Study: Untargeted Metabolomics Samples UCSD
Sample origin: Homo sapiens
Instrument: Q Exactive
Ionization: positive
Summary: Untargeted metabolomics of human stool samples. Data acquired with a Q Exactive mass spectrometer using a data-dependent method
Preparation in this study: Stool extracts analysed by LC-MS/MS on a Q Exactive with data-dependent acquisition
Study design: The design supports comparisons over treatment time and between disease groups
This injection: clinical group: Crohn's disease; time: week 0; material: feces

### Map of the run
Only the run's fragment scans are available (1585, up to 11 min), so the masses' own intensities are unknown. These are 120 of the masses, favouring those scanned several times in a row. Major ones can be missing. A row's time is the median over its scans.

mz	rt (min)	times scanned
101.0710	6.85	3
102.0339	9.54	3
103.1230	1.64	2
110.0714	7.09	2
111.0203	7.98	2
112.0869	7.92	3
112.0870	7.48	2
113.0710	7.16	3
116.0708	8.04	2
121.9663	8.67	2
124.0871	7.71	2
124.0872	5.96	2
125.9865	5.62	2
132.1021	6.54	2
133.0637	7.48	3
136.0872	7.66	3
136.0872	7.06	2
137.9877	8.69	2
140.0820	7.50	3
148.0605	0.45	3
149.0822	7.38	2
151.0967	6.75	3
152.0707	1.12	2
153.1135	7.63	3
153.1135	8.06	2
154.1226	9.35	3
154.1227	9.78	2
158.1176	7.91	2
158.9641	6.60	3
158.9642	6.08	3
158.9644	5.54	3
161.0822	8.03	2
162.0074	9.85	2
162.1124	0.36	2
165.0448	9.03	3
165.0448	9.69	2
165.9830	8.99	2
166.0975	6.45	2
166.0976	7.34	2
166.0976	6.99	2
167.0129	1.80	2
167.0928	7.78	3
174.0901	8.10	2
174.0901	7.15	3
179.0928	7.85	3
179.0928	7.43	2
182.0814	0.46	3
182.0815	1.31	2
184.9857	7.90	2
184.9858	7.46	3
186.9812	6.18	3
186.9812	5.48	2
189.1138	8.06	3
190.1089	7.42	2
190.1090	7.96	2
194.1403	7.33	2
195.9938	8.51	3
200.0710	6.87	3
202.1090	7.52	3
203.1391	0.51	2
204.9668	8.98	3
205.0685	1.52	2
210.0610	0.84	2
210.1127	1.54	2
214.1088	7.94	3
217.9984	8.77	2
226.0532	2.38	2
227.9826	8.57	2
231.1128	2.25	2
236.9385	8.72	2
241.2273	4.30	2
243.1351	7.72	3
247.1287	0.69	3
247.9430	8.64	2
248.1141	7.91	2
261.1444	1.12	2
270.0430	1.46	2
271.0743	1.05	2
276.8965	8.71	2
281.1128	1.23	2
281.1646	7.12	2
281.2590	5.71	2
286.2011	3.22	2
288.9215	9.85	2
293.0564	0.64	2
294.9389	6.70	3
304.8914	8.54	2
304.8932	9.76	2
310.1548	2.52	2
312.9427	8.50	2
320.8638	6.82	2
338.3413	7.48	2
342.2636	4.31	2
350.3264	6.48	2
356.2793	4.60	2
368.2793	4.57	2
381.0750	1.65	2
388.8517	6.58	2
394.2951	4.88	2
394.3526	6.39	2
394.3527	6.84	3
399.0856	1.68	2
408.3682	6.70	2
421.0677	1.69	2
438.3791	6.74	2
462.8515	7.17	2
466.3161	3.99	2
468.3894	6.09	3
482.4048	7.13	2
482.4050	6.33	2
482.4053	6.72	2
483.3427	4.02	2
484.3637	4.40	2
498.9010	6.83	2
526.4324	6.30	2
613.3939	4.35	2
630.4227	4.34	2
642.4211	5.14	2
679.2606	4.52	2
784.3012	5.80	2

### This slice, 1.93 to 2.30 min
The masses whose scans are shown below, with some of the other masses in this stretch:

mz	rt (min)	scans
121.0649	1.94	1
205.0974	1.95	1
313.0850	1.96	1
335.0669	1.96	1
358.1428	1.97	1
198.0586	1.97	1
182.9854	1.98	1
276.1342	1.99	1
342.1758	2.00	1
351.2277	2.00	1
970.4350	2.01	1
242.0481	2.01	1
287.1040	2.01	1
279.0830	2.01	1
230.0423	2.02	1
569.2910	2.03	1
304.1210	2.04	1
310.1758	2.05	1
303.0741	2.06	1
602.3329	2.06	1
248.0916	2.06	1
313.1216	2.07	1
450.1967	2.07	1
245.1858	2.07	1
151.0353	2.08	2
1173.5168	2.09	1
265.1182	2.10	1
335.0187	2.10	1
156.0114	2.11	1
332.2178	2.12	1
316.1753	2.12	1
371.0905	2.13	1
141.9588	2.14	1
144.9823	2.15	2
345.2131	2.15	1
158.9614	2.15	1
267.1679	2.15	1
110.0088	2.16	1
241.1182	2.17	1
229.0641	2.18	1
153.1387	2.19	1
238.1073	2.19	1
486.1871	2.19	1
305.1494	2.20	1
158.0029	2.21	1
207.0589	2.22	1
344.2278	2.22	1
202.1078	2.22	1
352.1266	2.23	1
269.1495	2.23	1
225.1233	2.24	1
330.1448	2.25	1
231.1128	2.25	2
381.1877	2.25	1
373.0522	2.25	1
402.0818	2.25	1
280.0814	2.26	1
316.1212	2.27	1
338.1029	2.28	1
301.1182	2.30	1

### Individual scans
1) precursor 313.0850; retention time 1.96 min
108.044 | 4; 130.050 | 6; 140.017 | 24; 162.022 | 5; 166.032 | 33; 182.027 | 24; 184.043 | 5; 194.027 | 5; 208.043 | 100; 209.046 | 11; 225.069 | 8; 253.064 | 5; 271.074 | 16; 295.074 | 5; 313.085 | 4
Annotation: [M+H]+ of C13H16N2O5S, probably Acetaminophen mercapturate, CC(=O)Nc1ccc(O)c(SCC(NC(C)=O)C(=O)O)c1. Estimated probability 0.75. Likely class: Carboxylic acids and derivatives.
Chance of each structure for C13H16N2O5S [M+H]+: Acetaminophen mercapturate, CC(=O)Nc1ccc(O)c(SCC(NC(C)=O)C(=O)O)c1: 0.75; none of these: 0.25
Peaks: 130.050 C5H8NO3+ (piece *CC(NC(C)=O)C(=O)O); 140.017 C6H6NOS+; 162.022 C5H8NO3S+ (piece *SCC(NC(C)=O)C(=O)O); 166.032 C8H8NOS+; 182.027 C8H8NO2S+ (piece *Sc1cc(NC(C)=O)ccc1O); 184.043 C8H10NO2S+ (piece *Sc1cc(NC(C)=O)ccc1O); 194.027 C9H8NO2S+; 208.043 C10H10NO2S+; 225.069 C10H13N2O2S+ (C3H4O3 lost); 253.064 C11H13N2O3S+ (C2H4O2 lost); 271.074 C11H15N2O4S+ (C2H2O lost); 295.074 C13H15N2O4S+ (H2O lost); 313.085 precursor

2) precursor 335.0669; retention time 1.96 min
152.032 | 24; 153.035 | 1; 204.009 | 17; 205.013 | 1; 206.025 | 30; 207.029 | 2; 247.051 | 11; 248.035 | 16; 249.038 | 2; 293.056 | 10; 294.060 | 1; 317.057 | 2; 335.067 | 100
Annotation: Appears at about the same time as scan 1, and the two masses fit one molecule, C13H16N2O5S, as [M+H]+ there and [M+Na]+ here. [M+Na]+ of C13H16N2O5S, probably Acetaminophen mercapturate, CC(=O)Nc1ccc(O)c(SCC(NC(C)=O)C(=O)O)c1. Estimated probability 0.73.
Chance of each structure for C13H16N2O5S [M+Na]+: Acetaminophen mercapturate, CC(=O)Nc1ccc(O)c(SCC(NC(C)=O)C(=O)O)c1: 0.73; none of these: 0.27
Peaks: 152.032 C5H7NNaO3+; 204.009 C8H7NNaO2S+; 206.025 C8H9NNaO2S+; 247.051 C10H12N2NaO2S+ (C3H4O3 lost); 248.035 C10H11NNaO3S+ (C3H5NO2 lost); 293.056 C11H14N2NaO4S+ (C2H2O lost); 317.057 C13H14N2NaO4S+ (H2O lost); 335.067 precursor

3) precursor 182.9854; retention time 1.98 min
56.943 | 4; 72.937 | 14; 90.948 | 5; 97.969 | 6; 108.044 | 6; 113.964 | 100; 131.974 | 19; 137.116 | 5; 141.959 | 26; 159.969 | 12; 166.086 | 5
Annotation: Reads as inorganic or metal-containing ion. Estimated probability 0.80.

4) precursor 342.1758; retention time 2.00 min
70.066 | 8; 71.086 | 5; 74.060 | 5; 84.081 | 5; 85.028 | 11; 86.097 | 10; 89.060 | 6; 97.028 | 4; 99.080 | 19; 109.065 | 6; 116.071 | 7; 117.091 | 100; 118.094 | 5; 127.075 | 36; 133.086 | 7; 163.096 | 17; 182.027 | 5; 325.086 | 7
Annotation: Ion C13H28NO9+, likely [M+NH4]+ of C13H24O9; structure open. Estimated probability 0.93.
Peaks: 71.086 C5H11+; 85.028 C4H5O2+; 89.060 C4H9O2+; 99.080 C6H11O+; 109.065 C7H9O+; 117.091 C6H13O2+; 127.075 C7H11O2+; 133.086 C6H13O3+; 163.096 C7H15O4+

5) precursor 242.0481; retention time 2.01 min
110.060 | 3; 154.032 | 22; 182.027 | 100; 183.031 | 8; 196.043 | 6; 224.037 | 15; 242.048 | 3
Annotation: Ion C10H12NO4S+, likely [M+H]+ of C10H11NO4S; structure open. Estimated probability 0.89.
Chance of each structure for C10H11NO4S [M+H]+: 2-(5-acetamido-2-hydroxyphenyl)sulfanylacetic acid, CC(=O)Nc1ccc(O)c(SCC(=O)O)c1: 0.50; none of these: 0.50
Peaks: 154.032 C7H8NOS+ (C3H4O3 lost); 182.027 C8H8NO2S+ (C2H4O2 lost); 196.043 C9H10NO2S+ (CH2O2 lost); 224.037 C10H10NO3S+ (H2O lost); 242.048 precursor

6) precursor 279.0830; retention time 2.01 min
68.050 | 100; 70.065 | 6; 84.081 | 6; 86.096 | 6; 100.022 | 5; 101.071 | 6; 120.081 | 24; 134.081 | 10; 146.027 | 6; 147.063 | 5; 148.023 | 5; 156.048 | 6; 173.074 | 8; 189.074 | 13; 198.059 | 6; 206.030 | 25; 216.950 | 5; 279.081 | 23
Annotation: Fragments with one fitting formula: 134.081 C5H12NO3+, 101.071 C4H9N2O+, 70.065 C4H8N+, 68.050 C4H6N+. Candidate ion formulas, none certain: C10H19N2O3S2+ 0.45. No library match.

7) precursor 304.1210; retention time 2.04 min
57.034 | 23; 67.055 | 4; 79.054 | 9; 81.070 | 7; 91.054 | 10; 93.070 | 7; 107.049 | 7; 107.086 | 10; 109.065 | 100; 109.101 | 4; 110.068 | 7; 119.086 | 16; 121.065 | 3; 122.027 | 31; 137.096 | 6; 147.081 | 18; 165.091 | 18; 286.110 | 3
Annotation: Ion C13H22NO5S+, likely [M+H]+ of C13H21NO5S; structure open. Estimated probability 0.97.
Peaks: 57.034 C3H5O+; 67.055 C5H7+; 79.054 C6H7+; 81.070 C6H9+; 91.054 C7H7+; 93.070 C7H9+; 107.049 C7H7O+; 107.086 C8H11+; 109.065 C7H9O+; 109.101 C8H13+; 119.086 C9H11+; 122.027 C3H8NO2S+; 137.096 C9H13O+; 147.081 C10H11O+; 165.091 C10H13O2+

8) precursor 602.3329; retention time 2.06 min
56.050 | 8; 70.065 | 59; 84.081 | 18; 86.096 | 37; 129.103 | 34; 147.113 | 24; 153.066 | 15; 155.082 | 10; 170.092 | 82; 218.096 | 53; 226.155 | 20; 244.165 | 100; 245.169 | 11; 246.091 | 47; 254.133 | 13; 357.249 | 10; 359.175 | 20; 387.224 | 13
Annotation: Ion C26H48N7O7S+, likely [M+H]+ of C26H47N7O7S; structure open. Estimated probability 0.97.
Peaks: 56.050 C3H6N+; 70.065 C4H8N+; 84.081 C5H10N+; 86.096 C5H12N+; 129.103 C6H13N2O+; 147.113 C6H15N2O2+; 153.066 C7H9N2O2+; 155.082 C7H11N2O2+; 170.092 C7H12N3O2+; 226.155 C11H20N3O2+; 244.165 C11H22N3O3+; 254.133 C12H20N3OS+; 359.175 C15H27N4O4S+; 387.224 C17H31N4O6+

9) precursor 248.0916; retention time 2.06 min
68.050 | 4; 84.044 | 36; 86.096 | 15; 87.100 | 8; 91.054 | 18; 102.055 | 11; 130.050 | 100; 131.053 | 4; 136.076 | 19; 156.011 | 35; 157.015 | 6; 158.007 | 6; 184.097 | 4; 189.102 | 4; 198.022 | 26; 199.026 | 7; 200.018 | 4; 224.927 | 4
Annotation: [M+H-H2O]+ of C13H15NO5; a weak lead is N-Phenylacetylglutamic acid, O=C(O)CCC(NC(=O)Cc1ccccc1)C(=O)O or something close to it. Estimated probability 0.58. Likely class: Carboxylic acids and derivatives.
Chance of each structure for C13H15NO5 [M+H-H2O]+: N-Phenylacetylglutamic acid, O=C(O)CCC(NC(=O)Cc1ccccc1)C(=O)O: 0.41; none of these: 0.59
Peaks: 68.050 C4H6N+; 84.044 C4H6NO+; 91.054 C7H7+; 102.055 C4H8NO2+; 130.050 C5H8NO3+; 136.076 C8H10NO+

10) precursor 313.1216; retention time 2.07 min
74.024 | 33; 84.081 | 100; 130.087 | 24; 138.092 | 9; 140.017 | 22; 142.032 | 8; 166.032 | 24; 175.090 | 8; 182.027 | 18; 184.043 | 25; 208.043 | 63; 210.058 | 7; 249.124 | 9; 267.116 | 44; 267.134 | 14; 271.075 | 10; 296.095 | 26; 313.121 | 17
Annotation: Ion C14H21N2O4S+, likely [M+H]+ of C14H20N2O4S; structure open. Estimated probability 0.88. Likely class: Carboxylic acids and derivatives.
Peaks: 74.024 C2H4NO2+; 84.081 C5H10N+; 130.087 C6H12NO2+; 138.092 C8H12NO+; 140.017 C6H6NOS+; 142.032 C6H8NOS+; 166.032 C8H8NOS+; 175.090 C7H15N2OS+; 182.027 C8H8NO2S+; 184.043 C8H10NO2S+; 208.043 C10H10NO2S+; 210.058 C10H12NO2S+; 249.124 C13H17N2O3+ (CH4OS lost); 267.116 C13H19N2O2S+ (CH2O2 lost); 267.134 C13H19N2O4+ (CH2S lost); 271.075 C11H15N2O4S+ (C3H6 lost); 296.095 C14H18NO4S+ (NH3 lost); 313.121 precursor

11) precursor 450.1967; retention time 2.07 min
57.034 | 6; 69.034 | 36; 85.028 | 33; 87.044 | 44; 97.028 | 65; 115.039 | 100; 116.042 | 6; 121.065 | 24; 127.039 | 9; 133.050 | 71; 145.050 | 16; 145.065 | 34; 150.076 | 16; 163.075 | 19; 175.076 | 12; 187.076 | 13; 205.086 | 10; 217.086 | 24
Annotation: osmanthuside H, OCC1(O)COC(OCC2OC(OCCc3ccc(O)cc3)C(O)C(O)C2O)C1O or a close isomer (C19H28O11, [M+NH4]+). Estimated probability 0.92.
Peaks: 57.034 C3H5O+; 69.034 C4H5O+; 85.028 C4H5O2+; 87.044 C4H7O2+; 97.028 C5H5O2+; 115.039 C5H7O3+; 121.065 C8H9O+; 127.039 C6H7O3+; 133.050 C5H9O4+; 145.050 C6H9O4+; 145.065 C10H9O+; 150.076 C5H12NO4+; 163.075 C10H11O2+; 175.076 C11H11O2+; 187.076 C12H11O2+; 205.086 C12H13O3+; 217.086 C13H13O3+

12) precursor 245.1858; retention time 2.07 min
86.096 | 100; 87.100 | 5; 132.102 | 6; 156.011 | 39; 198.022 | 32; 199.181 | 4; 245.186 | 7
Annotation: Ion C12H25N2O3+, likely [M+H]+ of C12H24N2O3; structure open. A better scan would help confirm this. Estimated probability 0.93.
Peaks: 86.096 C5H12N+; 132.102 C6H14NO2+; 245.186 precursor

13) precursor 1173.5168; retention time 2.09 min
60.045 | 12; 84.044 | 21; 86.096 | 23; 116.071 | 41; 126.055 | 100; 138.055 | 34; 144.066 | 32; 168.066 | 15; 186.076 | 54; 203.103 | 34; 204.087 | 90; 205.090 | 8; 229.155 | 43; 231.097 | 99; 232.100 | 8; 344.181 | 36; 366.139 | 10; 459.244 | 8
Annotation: Fragments with one fitting formula: 168.066 C8H10NO3+, 144.066 C6H10NO3+, 138.055 C7H8NO2+, 126.055 C6H8NO2+, 116.071 C5H10NO2+, 86.096 C5H12N+, 84.044 C4H6NO+, 60.045 C2H6NO+. No formula scored well. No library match.

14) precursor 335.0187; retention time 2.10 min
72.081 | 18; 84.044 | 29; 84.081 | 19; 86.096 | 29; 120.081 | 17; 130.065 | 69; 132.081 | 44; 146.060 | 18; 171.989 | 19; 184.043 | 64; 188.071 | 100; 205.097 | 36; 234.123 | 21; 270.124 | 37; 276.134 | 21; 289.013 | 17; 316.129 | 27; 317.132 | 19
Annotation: Ion formula probably C11H15N2O4S3+. A better scan would help confirm this. Estimated probability 0.77.
Peaks: 72.081 C4H10N+; 84.044 C4H6NO+; 84.081 C5H10N+; 86.096 C5H12N+; 120.081 C8H10N+; 130.065 C9H8N+; 132.081 C9H10N+; 146.060 C9H8NO+; 171.989 C6H6NOS2+; 184.043 C8H10NO2S+; 289.013 C10H13N2O2S3+ (CH2O2 lost)

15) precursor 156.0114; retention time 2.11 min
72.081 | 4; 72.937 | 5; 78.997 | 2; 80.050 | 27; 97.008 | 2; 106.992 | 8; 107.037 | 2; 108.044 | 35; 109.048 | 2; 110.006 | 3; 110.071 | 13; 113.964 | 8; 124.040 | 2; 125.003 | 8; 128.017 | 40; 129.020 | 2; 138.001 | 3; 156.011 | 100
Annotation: Ion C6H6NO2S+, likely [M+H]+ of C6H5NO2S; structure open. Estimated probability 0.92.
Peaks: 80.050 C5H6N+ (CO2S lost); 108.044 C6H6NO+ (OS lost); 110.006 C5H4NS+ (CH2O2 lost); 113.964 C3NO2S+ (C3H6 lost); 124.040 C6H6NO2+ (S lost); 128.017 C5H6NOS+ (CO lost); 138.001 C6H4NOS+ (H2O lost); 156.011 precursor

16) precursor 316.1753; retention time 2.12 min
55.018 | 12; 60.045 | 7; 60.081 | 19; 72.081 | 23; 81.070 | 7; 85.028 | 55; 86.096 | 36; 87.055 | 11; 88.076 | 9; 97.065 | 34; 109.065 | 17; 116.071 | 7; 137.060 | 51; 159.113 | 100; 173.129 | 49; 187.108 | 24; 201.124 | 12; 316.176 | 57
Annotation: Level 3: CAR 8:2;O2 | C15H25NO6 | [M+H]+. The places of the oxygens and of any double bond are not determined.
Peaks: 55.018 C3H3O+; 60.045 C2H6NO+; 60.081 C3H10N+; 72.081 C4H10N+; 81.070 C6H9+; 85.028 C4H5O2+; 86.096 C5H12N+; 88.076 C4H10NO+; 97.065 C6H9O+; 109.065 C7H9O+; 116.071 C5H10NO2+; 137.060 C8H9O2+; 316.176 precursor

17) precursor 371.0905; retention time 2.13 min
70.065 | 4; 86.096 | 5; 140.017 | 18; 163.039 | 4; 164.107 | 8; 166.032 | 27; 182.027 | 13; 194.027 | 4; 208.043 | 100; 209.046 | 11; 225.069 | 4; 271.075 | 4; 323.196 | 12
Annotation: Ion formula probably C15H19N2O7S+. Estimated probability 0.57.
Peaks: 86.096 C5H12N+; 140.017 C6H6NOS+; 163.039 C9H7O3+; 164.107 C10H14NO+; 166.032 C8H8NOS+; 182.027 C8H8NO2S+; 208.043 C10H10NO2S+; 225.069 C10H13N2O2S+

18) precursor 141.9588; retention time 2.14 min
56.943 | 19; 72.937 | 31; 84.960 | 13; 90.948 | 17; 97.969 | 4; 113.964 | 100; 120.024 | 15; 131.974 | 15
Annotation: Reads as inorganic or metal-containing ion. Estimated probability 0.80.

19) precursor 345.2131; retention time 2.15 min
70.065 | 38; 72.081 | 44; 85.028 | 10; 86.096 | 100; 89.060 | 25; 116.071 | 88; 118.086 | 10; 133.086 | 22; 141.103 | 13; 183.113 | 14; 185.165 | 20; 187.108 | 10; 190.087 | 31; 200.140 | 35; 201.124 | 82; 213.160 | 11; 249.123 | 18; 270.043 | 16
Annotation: Ion C15H29N4O5+, likely [M+H]+ of C15H28N4O5; structure open. Estimated probability 0.82.
Peaks: 70.065 C4H8N+; 72.081 C4H10N+; 85.028 C4H5O2+; 86.096 C5H12N+; 89.060 C4H9O2+; 116.071 C5H10NO2+; 118.086 C5H12NO2+; 133.086 C6H13O3+; 141.103 C7H13N2O+; 183.113 C9H15N2O2+; 185.165 C10H21N2O+; 187.108 C8H15N2O3+; 200.140 C9H18N3O2+; 201.124 C9H17N2O3+; 213.160 C11H21N2O2+; 249.123 C13H17N2O3+

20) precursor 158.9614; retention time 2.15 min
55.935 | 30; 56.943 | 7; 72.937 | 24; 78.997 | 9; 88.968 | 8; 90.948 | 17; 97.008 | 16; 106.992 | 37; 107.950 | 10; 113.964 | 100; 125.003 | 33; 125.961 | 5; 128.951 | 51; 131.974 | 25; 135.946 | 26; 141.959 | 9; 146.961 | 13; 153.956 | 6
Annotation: Reads as salt cluster ion. Estimated probability 0.80.

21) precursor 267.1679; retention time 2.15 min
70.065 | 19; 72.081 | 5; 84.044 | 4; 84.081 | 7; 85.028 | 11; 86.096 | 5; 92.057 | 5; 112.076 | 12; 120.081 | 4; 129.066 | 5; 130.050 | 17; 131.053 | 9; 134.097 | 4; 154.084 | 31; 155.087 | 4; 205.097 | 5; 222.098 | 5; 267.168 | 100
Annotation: Elutes with scan 12, and together they fit one molecule, C12H24N2O3, as [M+H]+ there and [M+Na]+ here. [M+Na]+ of C12H24N2O3; a weak lead is Leucylleucine, CC(C)CC(N)C(=O)NC(CC(C)C)C(=O)O or something close to it. Estimated probability 0.53. Likely class: Carboxylic acids and derivatives. A better scan would help confirm this.
Chance of each structure for C12H24N2O3 [M+Na]+: Leucylleucine, CC(C)CC(N)C(=O)NC(CC(C)C)C(=O)O: 0.23; Isoleucylisoleucine, CCC(C)C(N)C(=O)NC(C(=O)O)C(C)CC: 0.14; H-Ile-Leu-OH, CCC(C)C(N)C(=O)NC(CC(C)C)C(=O)O: 0.11; H-Leu-Ile-OH, CCC(C)C(NC(=O)C(N)CC(C)C)C(=O)O: 0.04; none of these: 0.48
Peaks: 70.065 C4H8N+; 72.081 C4H10N+; 84.044 C4H6NO+; 84.081 C5H10N+; 85.028 C4H5O2+; 86.096 C5H12N+; 112.076 C6H10NO+; 120.081 C8H10N+; 129.066 C5H9N2O2+; 130.050 C5H8NO3+; 134.097 C9H12N+; 154.084 C6H13NNaO2+; 267.168 precursor

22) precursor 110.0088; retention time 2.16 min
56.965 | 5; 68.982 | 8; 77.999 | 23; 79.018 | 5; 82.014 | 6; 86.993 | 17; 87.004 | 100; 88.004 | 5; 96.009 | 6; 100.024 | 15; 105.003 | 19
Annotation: Probably not a sample metabolite as such: magnesium adduct ion, MgC3H4NO2+. Estimated probability 0.94.

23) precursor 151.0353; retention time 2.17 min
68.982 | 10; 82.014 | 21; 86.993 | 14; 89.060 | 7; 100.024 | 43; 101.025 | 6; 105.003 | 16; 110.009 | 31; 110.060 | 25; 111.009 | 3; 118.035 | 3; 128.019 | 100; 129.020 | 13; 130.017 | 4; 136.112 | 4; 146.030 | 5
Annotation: Probably not a sample metabolite as such: magnesium adduct ion, MgC5H7N2O2+. A better scan would help confirm this. Estimated probability 0.77.

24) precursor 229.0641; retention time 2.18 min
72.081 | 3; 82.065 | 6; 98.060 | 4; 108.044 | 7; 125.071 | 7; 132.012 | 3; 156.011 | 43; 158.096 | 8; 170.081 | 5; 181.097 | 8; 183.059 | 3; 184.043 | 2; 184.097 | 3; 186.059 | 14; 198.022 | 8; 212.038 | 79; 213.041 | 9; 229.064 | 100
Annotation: The ion is C9H13N2O3S+. Estimated probability 0.99.
Peaks: 82.065 C5H8N+; 98.060 C5H8NO+; 108.044 C6H6NO+; 125.071 C6H9N2O+; 156.011 C6H6NO2S+ (C3H7NO lost); 170.081 C8H12NO3+ (CHNS lost); 181.097 C9H13N2O2+ (OS lost); 186.059 C8H12NO2S+ (HNCO lost); 198.022 C8H8NO3S+ (CH5N lost); 212.038 C9H10NO3S+ (NH3 lost); 229.064 precursor

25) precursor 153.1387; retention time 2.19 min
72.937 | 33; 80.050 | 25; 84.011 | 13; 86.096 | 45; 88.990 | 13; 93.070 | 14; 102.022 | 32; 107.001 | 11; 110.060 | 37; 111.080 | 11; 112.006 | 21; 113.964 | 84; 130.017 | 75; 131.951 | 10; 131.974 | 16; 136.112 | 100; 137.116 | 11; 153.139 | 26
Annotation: The ion is C9H17N2+. May be an in-source fragment. Some main peaks are unassigned, so the spectrum may be mixed.

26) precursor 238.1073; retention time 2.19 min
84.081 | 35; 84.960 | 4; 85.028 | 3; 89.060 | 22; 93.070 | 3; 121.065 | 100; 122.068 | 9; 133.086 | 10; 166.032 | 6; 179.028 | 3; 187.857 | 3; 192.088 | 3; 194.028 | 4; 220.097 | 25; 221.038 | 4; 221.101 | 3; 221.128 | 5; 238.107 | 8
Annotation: [M+H]+ of C12H15NO4, probably 4-[2-(4-hydroxyphenyl)ethylamino]-4-oxobutanoic acid, O=C(O)CCC(=O)NCCc1ccc(O)cc1. Estimated probability 0.72.
Chance of each structure for C12H15NO4 [M+H]+: 4-[2-(4-hydroxyphenyl)ethylamino]-4-oxobutanoic acid, O=C(O)CCC(=O)NCCc1ccc(O)cc1: 0.72; none of these: 0.28
Peaks: 84.081 C5H10N+; 89.060 C4H9O2+; 121.065 C8H9O+ (piece *CCc1ccc(O)cc1); 133.086 C6H13O3+; 220.097 C12H14NO3+ (H2O lost); 238.107 precursor

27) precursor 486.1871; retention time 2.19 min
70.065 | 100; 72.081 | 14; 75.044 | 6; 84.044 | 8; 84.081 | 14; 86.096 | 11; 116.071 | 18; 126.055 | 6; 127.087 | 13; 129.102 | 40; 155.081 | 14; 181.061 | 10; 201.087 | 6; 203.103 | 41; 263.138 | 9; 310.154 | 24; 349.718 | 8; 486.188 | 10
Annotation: Mass differences fit C6H8O6 to 310.154. Fragments with one fitting formula: 155.081 C7H11N2O2+, 129.102 C6H13N2O+, 127.087 C6H11N2O+, 126.055 C6H8NO2+, 116.071 C5H10NO2+, 86.096 C5H12N+, 84.081 C5H10N+, 84.044 C4H6NO+, 75.044 C3H7O2+, 72.081 C4H10N+, 70.065 C4H8N+. Candidate ion formulas, none certain: C24H28N3O8+ 0.49. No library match.

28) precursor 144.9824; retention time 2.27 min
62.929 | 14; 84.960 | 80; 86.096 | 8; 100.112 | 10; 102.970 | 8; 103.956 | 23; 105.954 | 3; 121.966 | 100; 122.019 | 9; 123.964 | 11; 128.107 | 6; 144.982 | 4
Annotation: Reads as inorganic or metal-containing ion. Estimated probability 0.80.

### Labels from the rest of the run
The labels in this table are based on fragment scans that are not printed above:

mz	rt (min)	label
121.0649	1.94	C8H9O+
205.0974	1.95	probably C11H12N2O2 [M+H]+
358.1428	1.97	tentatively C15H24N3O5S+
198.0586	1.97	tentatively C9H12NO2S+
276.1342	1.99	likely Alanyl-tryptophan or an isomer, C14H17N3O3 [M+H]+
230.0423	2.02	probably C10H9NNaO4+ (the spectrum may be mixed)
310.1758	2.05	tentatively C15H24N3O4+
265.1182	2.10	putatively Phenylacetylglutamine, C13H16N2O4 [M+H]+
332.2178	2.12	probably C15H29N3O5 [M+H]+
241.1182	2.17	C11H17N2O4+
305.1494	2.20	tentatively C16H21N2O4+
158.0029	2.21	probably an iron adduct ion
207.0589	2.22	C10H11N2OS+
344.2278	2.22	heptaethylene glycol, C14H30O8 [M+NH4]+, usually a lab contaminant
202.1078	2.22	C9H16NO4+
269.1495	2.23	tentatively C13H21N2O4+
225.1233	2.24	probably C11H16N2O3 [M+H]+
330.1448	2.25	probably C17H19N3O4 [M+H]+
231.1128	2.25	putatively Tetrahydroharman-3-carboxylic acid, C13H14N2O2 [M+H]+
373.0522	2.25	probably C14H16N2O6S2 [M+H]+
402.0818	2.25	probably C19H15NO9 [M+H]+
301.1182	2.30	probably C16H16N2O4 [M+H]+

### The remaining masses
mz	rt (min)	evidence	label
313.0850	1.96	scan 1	likely Acetaminophen mercapturate, C13H16N2O5S [M+H]+
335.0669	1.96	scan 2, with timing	probably [M+Na]+ of the molecule that gives 313.0850 (likely Acetaminophen mercapturate)
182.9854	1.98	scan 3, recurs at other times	probably an inorganic or metal-containing ion (perhaps background, or a peak's tail)
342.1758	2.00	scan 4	probably C13H24O9 [M+NH4]+
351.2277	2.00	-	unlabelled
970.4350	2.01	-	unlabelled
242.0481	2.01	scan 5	probably C10H11NO4S [M+H]+
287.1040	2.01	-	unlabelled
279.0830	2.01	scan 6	unlabelled
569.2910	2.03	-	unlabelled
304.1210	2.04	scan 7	probably C13H21NO5S [M+H]+
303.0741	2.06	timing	probably [M+K]+ of the molecule that gives 265.1182 (putatively Phenylacetylglutamine)
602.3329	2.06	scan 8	probably C26H47N7O7S [M+H]+
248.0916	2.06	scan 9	tentatively N-Phenylacetylglutamic acid or an isomer, C13H15NO5 [M+H-H2O]+
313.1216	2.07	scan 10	probably C14H20N2O4S [M+H]+
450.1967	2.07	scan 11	osmanthuside H or an isomer, C19H28O11 [M+NH4]+
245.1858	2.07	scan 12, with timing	probably [M+H]+ of the molecule that gives 267.1679 (tentatively Leucylleucine or an isomer)
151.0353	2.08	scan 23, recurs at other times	probably a magnesium adduct ion (perhaps background, or a peak's tail)
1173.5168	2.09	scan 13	unlabelled
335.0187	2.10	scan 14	tentatively C11H15N2O4S3+
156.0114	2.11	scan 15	probably C6H5NO2S [M+H]+
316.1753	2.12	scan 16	CAR 8:2;O2, C15H25NO6 [M+H]+
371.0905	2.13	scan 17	tentatively C15H19N2O7S+
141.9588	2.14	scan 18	probably an inorganic or metal-containing ion
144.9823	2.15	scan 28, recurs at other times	probably an inorganic or metal-containing ion (perhaps background, or a peak's tail)
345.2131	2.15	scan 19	probably C15H28N4O5 [M+H]+
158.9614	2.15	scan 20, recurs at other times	probably a salt cluster ion (perhaps background, or a peak's tail)
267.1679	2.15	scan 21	tentatively Leucylleucine or an isomer, C12H24N2O3 [M+Na]+
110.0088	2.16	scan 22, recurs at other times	probably a magnesium adduct ion (perhaps background, or a peak's tail)
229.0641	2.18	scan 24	C9H13N2O3S+
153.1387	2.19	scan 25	probably C9H17N2+ (the spectrum may be mixed)
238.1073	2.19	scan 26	likely 4-[2-(4-hydroxyphenyl)ethylamino]-4-oxobutanoic acid, C12H15NO4 [M+H]+
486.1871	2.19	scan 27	unlabelled
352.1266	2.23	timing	probably [M+Na]+ of the molecule that gives 330.1448 (C17H19N3O4)
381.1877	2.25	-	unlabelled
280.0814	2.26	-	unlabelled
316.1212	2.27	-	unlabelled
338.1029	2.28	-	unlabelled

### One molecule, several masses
- At 1.96 min, 2 masses probably come from one molecule, likely Acetaminophen mercapturate (C13H16N2O5S): 313.0850 [M+H]+ and 335.0669 [M+Na]+.
- At 2.10 min, 2 masses probably come from one molecule, putatively Phenylacetylglutamine (C13H16N2O4): 265.1182 [M+H]+ and 303.0741 [M+K]+.
- At 2.15 min, 2 masses probably come from one molecule, tentatively Leucylleucine or an isomer (C12H24N2O3): 267.1679 [M+Na]+ and 245.1858 [M+H]+.
- At 2.25 min, 2 masses probably come from one molecule, C17H19N3O4: 330.1448 [M+H]+ and 352.1266 [M+Na]+.